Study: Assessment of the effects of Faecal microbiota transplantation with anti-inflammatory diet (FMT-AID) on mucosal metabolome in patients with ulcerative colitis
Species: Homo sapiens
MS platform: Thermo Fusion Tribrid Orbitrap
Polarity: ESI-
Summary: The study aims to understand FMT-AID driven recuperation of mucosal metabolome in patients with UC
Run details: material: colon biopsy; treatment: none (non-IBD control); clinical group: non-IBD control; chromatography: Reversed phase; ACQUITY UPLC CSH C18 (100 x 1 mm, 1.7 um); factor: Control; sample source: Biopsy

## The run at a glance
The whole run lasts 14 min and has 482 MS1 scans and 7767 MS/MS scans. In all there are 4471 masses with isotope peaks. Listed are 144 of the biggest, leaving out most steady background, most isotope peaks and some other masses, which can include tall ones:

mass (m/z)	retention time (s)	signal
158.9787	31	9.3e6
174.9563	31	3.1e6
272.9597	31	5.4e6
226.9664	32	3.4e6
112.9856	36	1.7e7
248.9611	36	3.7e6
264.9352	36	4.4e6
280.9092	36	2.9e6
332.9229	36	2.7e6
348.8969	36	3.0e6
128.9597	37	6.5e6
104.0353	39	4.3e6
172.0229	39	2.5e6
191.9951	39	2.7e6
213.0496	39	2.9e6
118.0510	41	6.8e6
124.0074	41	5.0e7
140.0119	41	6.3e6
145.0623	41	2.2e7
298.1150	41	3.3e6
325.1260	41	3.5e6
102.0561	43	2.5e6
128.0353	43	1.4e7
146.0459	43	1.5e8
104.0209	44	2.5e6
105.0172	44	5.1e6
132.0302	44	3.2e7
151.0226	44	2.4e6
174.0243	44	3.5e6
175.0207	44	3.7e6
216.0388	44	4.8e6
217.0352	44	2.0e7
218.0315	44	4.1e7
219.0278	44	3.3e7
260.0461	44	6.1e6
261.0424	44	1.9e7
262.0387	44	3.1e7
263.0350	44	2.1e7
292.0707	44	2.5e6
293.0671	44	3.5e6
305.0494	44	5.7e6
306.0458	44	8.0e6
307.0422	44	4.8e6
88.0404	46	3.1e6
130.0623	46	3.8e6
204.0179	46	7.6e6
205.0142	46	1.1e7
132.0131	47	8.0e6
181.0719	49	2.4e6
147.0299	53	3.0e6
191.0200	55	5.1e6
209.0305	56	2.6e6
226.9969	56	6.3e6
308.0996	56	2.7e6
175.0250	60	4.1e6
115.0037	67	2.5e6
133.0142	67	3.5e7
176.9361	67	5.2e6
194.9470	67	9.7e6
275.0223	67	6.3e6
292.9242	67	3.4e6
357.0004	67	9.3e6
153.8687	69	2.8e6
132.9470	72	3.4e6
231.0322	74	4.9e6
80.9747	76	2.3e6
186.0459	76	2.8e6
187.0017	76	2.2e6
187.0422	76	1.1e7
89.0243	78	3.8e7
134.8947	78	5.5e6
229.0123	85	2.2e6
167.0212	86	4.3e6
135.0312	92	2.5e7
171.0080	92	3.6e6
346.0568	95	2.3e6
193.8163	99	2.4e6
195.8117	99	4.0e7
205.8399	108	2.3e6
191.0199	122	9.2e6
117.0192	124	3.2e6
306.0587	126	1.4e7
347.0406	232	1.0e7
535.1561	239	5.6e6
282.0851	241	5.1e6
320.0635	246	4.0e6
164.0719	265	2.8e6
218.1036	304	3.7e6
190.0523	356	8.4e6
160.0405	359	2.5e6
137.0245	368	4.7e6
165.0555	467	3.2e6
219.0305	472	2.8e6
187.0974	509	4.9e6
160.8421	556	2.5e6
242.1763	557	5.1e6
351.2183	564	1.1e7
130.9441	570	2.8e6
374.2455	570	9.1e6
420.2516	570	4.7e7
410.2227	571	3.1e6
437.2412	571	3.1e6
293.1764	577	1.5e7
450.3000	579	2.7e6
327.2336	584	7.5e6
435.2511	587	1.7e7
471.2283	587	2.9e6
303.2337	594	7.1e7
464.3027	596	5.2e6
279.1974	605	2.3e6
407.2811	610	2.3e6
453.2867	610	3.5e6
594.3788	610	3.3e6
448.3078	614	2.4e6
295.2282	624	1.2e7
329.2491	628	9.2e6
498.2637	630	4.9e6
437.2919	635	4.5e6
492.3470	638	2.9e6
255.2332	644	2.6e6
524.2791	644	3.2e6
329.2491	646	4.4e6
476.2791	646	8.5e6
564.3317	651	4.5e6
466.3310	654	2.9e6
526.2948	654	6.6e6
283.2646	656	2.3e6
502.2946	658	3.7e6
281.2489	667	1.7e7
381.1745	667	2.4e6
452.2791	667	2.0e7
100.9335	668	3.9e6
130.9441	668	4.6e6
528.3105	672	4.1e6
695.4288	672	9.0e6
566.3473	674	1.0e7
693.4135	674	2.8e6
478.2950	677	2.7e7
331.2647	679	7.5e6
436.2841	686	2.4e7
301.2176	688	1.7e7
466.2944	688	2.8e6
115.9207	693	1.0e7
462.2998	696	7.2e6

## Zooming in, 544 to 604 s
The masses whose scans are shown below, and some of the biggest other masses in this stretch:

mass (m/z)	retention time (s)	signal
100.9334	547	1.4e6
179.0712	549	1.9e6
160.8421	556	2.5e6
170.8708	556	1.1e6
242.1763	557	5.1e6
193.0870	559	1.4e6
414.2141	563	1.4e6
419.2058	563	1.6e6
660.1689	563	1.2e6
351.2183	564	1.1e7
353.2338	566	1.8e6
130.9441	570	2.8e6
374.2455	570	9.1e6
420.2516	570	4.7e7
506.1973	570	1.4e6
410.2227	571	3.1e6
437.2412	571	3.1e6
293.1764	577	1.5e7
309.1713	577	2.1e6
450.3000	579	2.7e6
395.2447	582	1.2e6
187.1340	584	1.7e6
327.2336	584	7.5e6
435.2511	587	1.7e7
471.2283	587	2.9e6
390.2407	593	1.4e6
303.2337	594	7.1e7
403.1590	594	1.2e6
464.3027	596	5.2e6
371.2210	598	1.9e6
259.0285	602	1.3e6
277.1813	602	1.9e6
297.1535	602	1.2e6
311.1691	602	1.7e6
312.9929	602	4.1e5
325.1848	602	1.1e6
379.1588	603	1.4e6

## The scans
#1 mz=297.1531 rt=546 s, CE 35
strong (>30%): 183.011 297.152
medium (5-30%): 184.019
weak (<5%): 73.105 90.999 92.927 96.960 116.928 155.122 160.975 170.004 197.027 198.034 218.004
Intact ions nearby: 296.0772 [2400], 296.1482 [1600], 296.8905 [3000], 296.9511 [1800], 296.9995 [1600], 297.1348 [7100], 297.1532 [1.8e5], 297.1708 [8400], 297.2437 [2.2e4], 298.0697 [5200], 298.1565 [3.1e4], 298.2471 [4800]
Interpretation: Likely formula C16H26O3S ([M-H]-, ion C16H25O3S-). Likely class: Benzene and substituted derivatives.
Annotated peaks: 183.011 = C8H7O3S-; 184.019 = C8H8O3S-•; 197.027 = C9H9O3S-; 297.152 = C16H25O3S- (precursor)
Structure candidates for C16H26O3S [M-H]-, most likely first: 4-decan-3-ylbenzenesulfonic acid, CCCCCCCC(CC)c1ccc(S(=O)(=O)O)cc1, p=19%; 4-decan-2-ylbenzenesulfonic acid, CCCCCCCCC(C)c1ccc(S(=O)(=O)O)cc1, p=7%; 4-decylbenzenesulfonic acid, CCCCCCCCCCc1ccc(S(=O)(=O)O)cc1, p=5%; 4-decan-5-ylbenzenesulfonic acid, CCCCCC(CCCC)c1ccc(S(=O)(=O)O)cc1, p=4%; C10-LAS, CCCCCCC(CCC)c1ccc(S(=O)(=O)O)cc1, p=4%; not listed, p=61%

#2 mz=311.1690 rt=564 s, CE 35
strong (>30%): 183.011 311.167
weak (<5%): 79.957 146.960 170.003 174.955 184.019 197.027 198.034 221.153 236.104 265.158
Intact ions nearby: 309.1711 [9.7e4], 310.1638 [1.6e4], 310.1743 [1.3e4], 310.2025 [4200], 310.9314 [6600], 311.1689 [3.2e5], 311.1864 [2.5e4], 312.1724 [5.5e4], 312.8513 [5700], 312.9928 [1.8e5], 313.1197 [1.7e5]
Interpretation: Composition C17H27O3S-; not identified further. Likely class: Benzene and substituted derivatives.
Annotated peaks: 183.011 = C8H7O3S-; 184.019 = C8H8O3S-•; 197.027 = C9H9O3S-; 221.153 = C14H21O2- (C3H6OS lost); 311.167 = C17H27O3S- (precursor)

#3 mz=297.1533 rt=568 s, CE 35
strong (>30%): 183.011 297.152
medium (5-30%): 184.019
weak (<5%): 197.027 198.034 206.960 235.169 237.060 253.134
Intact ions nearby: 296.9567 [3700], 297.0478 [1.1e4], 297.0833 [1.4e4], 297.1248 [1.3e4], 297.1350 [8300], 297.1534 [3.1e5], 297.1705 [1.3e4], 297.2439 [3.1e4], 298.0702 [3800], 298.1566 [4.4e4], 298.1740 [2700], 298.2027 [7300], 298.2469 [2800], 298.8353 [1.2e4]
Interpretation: Likely formula C16H26O3S ([M-H]-, ion C16H25O3S-). Likely class: Benzene and substituted derivatives.
Annotated peaks: 183.011 = C8H7O3S-; 184.019 = C8H8O3S-•; 197.027 = C9H9O3S-; 297.152 = C16H25O3S- (precursor)
Structure candidates for C16H26O3S [M-H]-, most likely first: 4-decan-3-ylbenzenesulfonic acid, CCCCCCCC(CC)c1ccc(S(=O)(=O)O)cc1, p=19%; 4-decan-2-ylbenzenesulfonic acid, CCCCCCCCC(C)c1ccc(S(=O)(=O)O)cc1, p=7%; 4-decylbenzenesulfonic acid, CCCCCCCCCCc1ccc(S(=O)(=O)O)cc1, p=5%; 4-decan-5-ylbenzenesulfonic acid, CCCCCC(CCCC)c1ccc(S(=O)(=O)O)cc1, p=4%; C10-LAS, CCCCCCC(CCC)c1ccc(S(=O)(=O)O)cc1, p=4%; not listed, p=61%

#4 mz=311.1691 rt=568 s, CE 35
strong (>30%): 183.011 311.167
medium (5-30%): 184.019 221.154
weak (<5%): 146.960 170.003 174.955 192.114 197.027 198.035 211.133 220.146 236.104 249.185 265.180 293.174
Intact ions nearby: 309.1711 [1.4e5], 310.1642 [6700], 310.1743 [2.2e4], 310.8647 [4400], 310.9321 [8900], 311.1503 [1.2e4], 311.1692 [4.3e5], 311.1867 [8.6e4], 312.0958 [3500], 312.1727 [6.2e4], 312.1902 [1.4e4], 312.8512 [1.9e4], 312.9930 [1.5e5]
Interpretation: Composition C17H27O3S-; not identified further. Likely class: Benzene and substituted derivatives.
Annotated peaks: 183.011 = C8H7O3S-; 184.019 = C8H8O3S-•; 211.133 = C12H19O3-; 221.154 = C14H21O2- (C3H6OS lost); 311.167 = C17H27O3S- (precursor)

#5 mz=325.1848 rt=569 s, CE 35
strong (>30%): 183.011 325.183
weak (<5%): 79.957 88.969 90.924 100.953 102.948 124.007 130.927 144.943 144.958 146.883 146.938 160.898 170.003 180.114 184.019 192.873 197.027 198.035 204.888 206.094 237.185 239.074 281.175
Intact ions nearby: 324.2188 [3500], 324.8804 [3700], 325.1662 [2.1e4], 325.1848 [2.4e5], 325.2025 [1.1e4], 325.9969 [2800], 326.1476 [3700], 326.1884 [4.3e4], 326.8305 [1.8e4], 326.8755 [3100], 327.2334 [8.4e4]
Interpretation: Likely formula C18H30O3S ([M-H]-, ion C18H29O3S-). Likely class: Benzene and substituted derivatives.
Annotated peaks: 183.011 = C8H7O3S-; 184.019 = C8H8O3S-•; 197.027 = C9H9O3S-; 325.183 = C18H29O3S- (precursor)
Structure candidates for C18H30O3S [M-H]-, most likely first: 4-dodecan-2-ylbenzenesulfonic acid, CCCCCCCCCCC(C)c1ccc(S(=O)(=O)O)cc1, p=24%; 4-dodecan-3-ylbenzenesulfonic acid, CCCCCCCCCC(CC)c1ccc(S(=O)(=O)O)cc1, p=23%; Dodecylbenzenesulfonic acid, CCCCCCCCCCCCc1ccc(S(=O)(=O)O)cc1, p=5%; not listed, p=48%

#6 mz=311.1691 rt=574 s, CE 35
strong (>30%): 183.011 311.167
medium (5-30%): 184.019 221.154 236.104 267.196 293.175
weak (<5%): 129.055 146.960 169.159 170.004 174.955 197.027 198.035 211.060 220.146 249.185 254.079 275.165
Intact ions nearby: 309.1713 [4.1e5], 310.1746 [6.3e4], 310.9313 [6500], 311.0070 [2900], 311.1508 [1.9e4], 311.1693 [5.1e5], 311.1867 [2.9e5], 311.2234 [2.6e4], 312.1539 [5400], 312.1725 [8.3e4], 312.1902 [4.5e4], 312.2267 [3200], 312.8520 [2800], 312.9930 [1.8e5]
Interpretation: Composition C17H27O3S-; not identified further. Likely class: Benzene and substituted derivatives.
Annotated peaks: 183.011 = C8H7O3S-; 184.019 = C8H8O3S-•; 197.027 = C9H9O3S-; 221.154 = C14H21O2- (C3H6OS lost); 267.196 = C16H27O3- (CS lost); 311.167 = C17H27O3S- (precursor)

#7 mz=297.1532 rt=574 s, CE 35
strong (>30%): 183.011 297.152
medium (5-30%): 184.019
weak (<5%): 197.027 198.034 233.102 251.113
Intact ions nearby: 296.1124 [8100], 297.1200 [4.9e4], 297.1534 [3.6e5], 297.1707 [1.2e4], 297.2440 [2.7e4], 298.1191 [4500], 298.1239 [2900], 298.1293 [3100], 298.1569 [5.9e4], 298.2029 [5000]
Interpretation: Likely formula C16H26O3S ([M-H]-, ion C16H25O3S-). Likely class: Benzene and substituted derivatives.
Annotated peaks: 183.011 = C8H7O3S-; 184.019 = C8H8O3S-•; 197.027 = C9H9O3S-; 297.152 = C16H25O3S- (precursor)
Structure candidates for C16H26O3S [M-H]-, most likely first: 4-decan-3-ylbenzenesulfonic acid, CCCCCCCC(CC)c1ccc(S(=O)(=O)O)cc1, p=7%; 4-decan-2-ylbenzenesulfonic acid, CCCCCCCCC(C)c1ccc(S(=O)(=O)O)cc1, p=6%; 4-decylbenzenesulfonic acid, CCCCCCCCCCc1ccc(S(=O)(=O)O)cc1, p=4%; not listed, p=83%

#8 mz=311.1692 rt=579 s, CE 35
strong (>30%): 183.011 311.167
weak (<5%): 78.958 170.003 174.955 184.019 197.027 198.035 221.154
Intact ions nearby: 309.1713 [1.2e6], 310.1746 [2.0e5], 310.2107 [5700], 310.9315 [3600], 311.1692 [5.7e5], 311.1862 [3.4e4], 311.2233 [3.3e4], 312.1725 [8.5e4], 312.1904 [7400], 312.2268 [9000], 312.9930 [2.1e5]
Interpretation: Composition C17H27O3S-; not identified further. Likely class: Benzene and substituted derivatives.
Annotated peaks: 183.011 = C8H7O3S-; 184.019 = C8H8O3S-•; 197.027 = C9H9O3S-; 311.167 = C17H27O3S- (precursor)

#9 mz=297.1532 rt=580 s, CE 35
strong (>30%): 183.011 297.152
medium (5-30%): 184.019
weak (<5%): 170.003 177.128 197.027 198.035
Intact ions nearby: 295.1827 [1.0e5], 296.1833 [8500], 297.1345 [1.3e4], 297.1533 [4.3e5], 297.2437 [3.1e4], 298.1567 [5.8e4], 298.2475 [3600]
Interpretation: Composition C16H25O3S-; not identified further. Likely class: Benzene and substituted derivatives.
Annotated peaks: 183.011 = C8H7O3S-; 184.019 = C8H8O3S-•; 197.027 = C9H9O3S-; 297.152 = C16H25O3S- (precursor)

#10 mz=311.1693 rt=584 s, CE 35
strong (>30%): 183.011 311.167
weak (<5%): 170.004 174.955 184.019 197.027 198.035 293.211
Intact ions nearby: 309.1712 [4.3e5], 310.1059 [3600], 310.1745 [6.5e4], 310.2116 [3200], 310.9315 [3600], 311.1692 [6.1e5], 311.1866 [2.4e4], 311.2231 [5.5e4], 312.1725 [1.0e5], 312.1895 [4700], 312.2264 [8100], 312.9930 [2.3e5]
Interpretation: Composition C17H27O3S-; not identified further. Likely class: Benzene and substituted derivatives.
Annotated peaks: 183.011 = C8H7O3S-; 184.019 = C8H8O3S-•; 197.027 = C9H9O3S-; 311.167 = C17H27O3S- (precursor)

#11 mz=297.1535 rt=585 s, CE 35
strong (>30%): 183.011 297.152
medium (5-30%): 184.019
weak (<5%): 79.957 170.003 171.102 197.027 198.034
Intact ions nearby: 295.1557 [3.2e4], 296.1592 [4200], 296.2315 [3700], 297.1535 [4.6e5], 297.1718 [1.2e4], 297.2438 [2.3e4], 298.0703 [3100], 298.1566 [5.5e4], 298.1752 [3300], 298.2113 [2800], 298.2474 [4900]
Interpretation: Likely formula C16H26O3S ([M-H]-, ion C16H25O3S-). Likely class: Benzene and substituted derivatives.
Annotated peaks: 183.011 = C8H7O3S-; 184.019 = C8H8O3S-•; 197.027 = C9H9O3S-; 297.152 = C16H25O3S- (precursor)
Structure candidates for C16H26O3S [M-H]-, most likely first: 4-decan-3-ylbenzenesulfonic acid, CCCCCCCC(CC)c1ccc(S(=O)(=O)O)cc1, p=19%; 4-decan-2-ylbenzenesulfonic acid, CCCCCCCCC(C)c1ccc(S(=O)(=O)O)cc1, p=7%; 4-decylbenzenesulfonic acid, CCCCCCCCCCc1ccc(S(=O)(=O)O)cc1, p=5%; 4-decan-5-ylbenzenesulfonic acid, CCCCCC(CCCC)c1ccc(S(=O)(=O)O)cc1, p=4%; C10-LAS, CCCCCCC(CCC)c1ccc(S(=O)(=O)O)cc1, p=4%; not listed, p=61%

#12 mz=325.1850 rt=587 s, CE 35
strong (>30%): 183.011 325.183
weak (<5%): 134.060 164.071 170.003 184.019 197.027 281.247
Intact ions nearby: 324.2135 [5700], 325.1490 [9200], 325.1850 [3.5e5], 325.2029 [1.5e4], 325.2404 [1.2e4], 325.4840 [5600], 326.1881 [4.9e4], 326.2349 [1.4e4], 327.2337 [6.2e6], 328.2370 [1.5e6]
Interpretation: Composition C18H29O3S-; not identified further. Likely class: Benzene and substituted derivatives.
Annotated peaks: 183.011 = C8H7O3S-; 184.019 = C8H8O3S-•; 197.027 = C9H9O3S-; 325.183 = C18H29O3S- (precursor)

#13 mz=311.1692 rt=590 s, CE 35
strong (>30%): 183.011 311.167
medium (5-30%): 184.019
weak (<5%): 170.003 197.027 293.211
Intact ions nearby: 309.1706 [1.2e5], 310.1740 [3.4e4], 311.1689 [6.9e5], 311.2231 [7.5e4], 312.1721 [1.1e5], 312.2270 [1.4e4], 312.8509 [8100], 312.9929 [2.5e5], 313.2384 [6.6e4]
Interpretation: Composition C17H27O3S-; not identified further. Likely class: Benzene and substituted derivatives.
Annotated peaks: 183.011 = C8H7O3S-; 184.019 = C8H8O3S-•; 197.027 = C9H9O3S-; 311.167 = C17H27O3S- (precursor)

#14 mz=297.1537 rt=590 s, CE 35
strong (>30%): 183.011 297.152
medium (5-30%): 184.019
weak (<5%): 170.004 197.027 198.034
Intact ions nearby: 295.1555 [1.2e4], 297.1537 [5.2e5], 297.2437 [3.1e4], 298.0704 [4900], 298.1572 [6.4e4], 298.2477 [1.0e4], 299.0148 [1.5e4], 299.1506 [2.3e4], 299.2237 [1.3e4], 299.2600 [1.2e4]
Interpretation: Likely formula C16H26O3S ([M-H]-, ion C16H25O3S-). Likely class: Benzene and substituted derivatives.
Annotated peaks: 183.011 = C8H7O3S-; 184.019 = C8H8O3S-•; 197.027 = C9H9O3S-; 297.152 = C16H25O3S- (precursor)
Structure candidates for C16H26O3S [M-H]-, most likely first: 4-decan-3-ylbenzenesulfonic acid, CCCCCCCC(CC)c1ccc(S(=O)(=O)O)cc1, p=19%; 4-decan-2-ylbenzenesulfonic acid, CCCCCCCCC(C)c1ccc(S(=O)(=O)O)cc1, p=7%; 4-decylbenzenesulfonic acid, CCCCCCCCCCc1ccc(S(=O)(=O)O)cc1, p=5%; 4-decan-5-ylbenzenesulfonic acid, CCCCCC(CCCC)c1ccc(S(=O)(=O)O)cc1, p=4%; C10-LAS, CCCCCCC(CCC)c1ccc(S(=O)(=O)O)cc1, p=4%; not listed, p=61%

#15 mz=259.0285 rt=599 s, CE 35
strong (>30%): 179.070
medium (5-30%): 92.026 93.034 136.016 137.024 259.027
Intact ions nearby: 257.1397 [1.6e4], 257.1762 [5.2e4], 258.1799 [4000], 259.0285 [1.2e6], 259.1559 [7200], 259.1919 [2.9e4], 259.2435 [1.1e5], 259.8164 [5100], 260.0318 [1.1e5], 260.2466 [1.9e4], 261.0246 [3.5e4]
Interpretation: Composition C10H11O6S-; not identified further. Likely class: Benzene and substituted derivatives.
Annotated peaks: 92.026 = C6H4O-•; 93.034 = C6H5O-; 137.024 = C7H5O3-; 179.070 = C10H11O3- (SO3 lost); 259.027 = C10H11O6S- (precursor)

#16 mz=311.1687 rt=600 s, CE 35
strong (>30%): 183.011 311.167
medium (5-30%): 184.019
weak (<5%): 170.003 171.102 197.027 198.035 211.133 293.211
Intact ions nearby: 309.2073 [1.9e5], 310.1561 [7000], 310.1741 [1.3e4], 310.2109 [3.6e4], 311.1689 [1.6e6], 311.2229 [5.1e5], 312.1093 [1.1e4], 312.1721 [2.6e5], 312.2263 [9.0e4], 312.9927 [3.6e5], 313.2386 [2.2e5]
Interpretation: Composition C17H27O3S-; not identified further. Likely class: Benzene and substituted derivatives.
Annotated peaks: 171.102 = C9H15O3-; 183.011 = C8H7O3S-; 184.019 = C8H8O3S-•; 197.027 = C9H9O3S-; 311.167 = C17H27O3S- (precursor)

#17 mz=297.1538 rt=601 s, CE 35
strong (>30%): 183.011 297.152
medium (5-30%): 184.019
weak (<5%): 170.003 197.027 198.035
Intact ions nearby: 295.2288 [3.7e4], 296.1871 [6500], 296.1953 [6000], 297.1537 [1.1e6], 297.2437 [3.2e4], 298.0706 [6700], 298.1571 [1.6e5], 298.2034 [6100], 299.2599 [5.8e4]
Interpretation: Likely formula C16H26O3S ([M-H]-, ion C16H25O3S-). Likely class: Benzene and substituted derivatives.
Annotated peaks: 183.011 = C8H7O3S-; 184.019 = C8H8O3S-•; 197.027 = C9H9O3S-; 297.152 = C16H25O3S- (precursor)
Structure candidates for C16H26O3S [M-H]-, most likely first: 4-decan-3-ylbenzenesulfonic acid, CCCCCCCC(CC)c1ccc(S(=O)(=O)O)cc1, p=19%; 4-decan-2-ylbenzenesulfonic acid, CCCCCCCCC(C)c1ccc(S(=O)(=O)O)cc1, p=7%; 4-decylbenzenesulfonic acid, CCCCCCCCCCc1ccc(S(=O)(=O)O)cc1, p=5%; 4-decan-5-ylbenzenesulfonic acid, CCCCCC(CCCC)c1ccc(S(=O)(=O)O)cc1, p=4%; C10-LAS, CCCCCCC(CCC)c1ccc(S(=O)(=O)O)cc1, p=4%; not listed, p=61%

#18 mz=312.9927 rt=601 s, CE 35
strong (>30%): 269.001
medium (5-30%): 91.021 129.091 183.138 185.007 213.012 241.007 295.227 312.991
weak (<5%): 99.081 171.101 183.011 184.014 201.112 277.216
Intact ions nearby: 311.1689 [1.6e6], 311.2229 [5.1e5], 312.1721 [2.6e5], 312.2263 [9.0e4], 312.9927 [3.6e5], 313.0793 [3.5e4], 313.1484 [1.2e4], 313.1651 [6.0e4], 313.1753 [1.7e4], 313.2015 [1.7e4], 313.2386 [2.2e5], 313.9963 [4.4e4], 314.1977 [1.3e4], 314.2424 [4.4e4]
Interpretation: Neutral losses: CO2 to 269.001. The spectrum may be mixed.

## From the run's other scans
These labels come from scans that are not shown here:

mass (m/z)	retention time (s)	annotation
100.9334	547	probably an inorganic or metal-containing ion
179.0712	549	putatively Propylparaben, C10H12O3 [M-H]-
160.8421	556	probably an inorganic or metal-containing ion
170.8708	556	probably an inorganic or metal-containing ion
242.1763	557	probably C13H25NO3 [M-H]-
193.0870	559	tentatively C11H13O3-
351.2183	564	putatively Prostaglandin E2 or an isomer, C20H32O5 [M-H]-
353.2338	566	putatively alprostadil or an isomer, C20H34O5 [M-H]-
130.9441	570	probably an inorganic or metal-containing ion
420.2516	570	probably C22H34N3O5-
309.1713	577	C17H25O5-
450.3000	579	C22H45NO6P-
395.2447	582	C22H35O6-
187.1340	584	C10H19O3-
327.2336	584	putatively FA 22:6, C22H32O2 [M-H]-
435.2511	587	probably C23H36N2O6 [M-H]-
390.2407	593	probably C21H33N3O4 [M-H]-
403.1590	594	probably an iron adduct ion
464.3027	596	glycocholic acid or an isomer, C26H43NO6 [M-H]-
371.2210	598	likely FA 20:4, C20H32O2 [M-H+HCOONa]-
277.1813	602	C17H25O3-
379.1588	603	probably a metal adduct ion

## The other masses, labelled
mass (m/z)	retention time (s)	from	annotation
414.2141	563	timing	probably [M+NO3]- of the molecule that gives 351.2183 (putatively Prostaglandin E2 or an isomer)
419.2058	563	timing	probably [M-H+HCOONa]- of the molecule that gives 351.2183 (putatively Prostaglandin E2 or an isomer)
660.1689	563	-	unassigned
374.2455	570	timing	probably [M-H]- of the molecule that gives 420.2516 (C21H33N3O3)
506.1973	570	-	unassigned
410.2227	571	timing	probably [M+Cl]- of the molecule that gives 420.2516 (C21H33N3O3)
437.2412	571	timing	probably [M+NO3]- of the molecule that gives 420.2516 (C21H33N3O3)
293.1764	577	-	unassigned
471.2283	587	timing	probably [M+Cl]- of the molecule that gives 435.2511 (C23H36N2O6)
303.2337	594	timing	probably [M-H]- of the molecule that gives 371.2210 (likely FA 20:4)
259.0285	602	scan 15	C10H11O6S-
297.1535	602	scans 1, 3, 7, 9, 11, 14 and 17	probably C16H26O3S [M-H]-
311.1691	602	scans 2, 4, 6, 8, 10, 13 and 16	C17H27O3S-
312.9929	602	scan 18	unassigned
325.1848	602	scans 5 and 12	probably C18H30O3S [M-H]-

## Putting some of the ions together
- At 564 s, 3 masses probably come from one molecule, putatively Prostaglandin E2 or an isomer (C20H32O5): 351.2183 [M-H]-, 414.2141 [M+NO3]- and 419.2058 [M-H+HCOONa]-.
- At 570 s, 4 masses probably come from one molecule, C21H33N3O3: 420.2516 [M+HCOO]-, 374.2455 [M-H]-, 410.2227 [M+Cl]- and 437.2412 [M+NO3]-.
- At 587 s, 2 masses probably come from one molecule, C23H36N2O6: 435.2511 [M-H]- and 471.2283 [M+Cl]-.
- At 598 s, 2 masses probably come from one molecule, likely FA 20:4 (C20H32O2): 371.2210 [M-H+HCOONa]- and 303.2337 [M-H]-.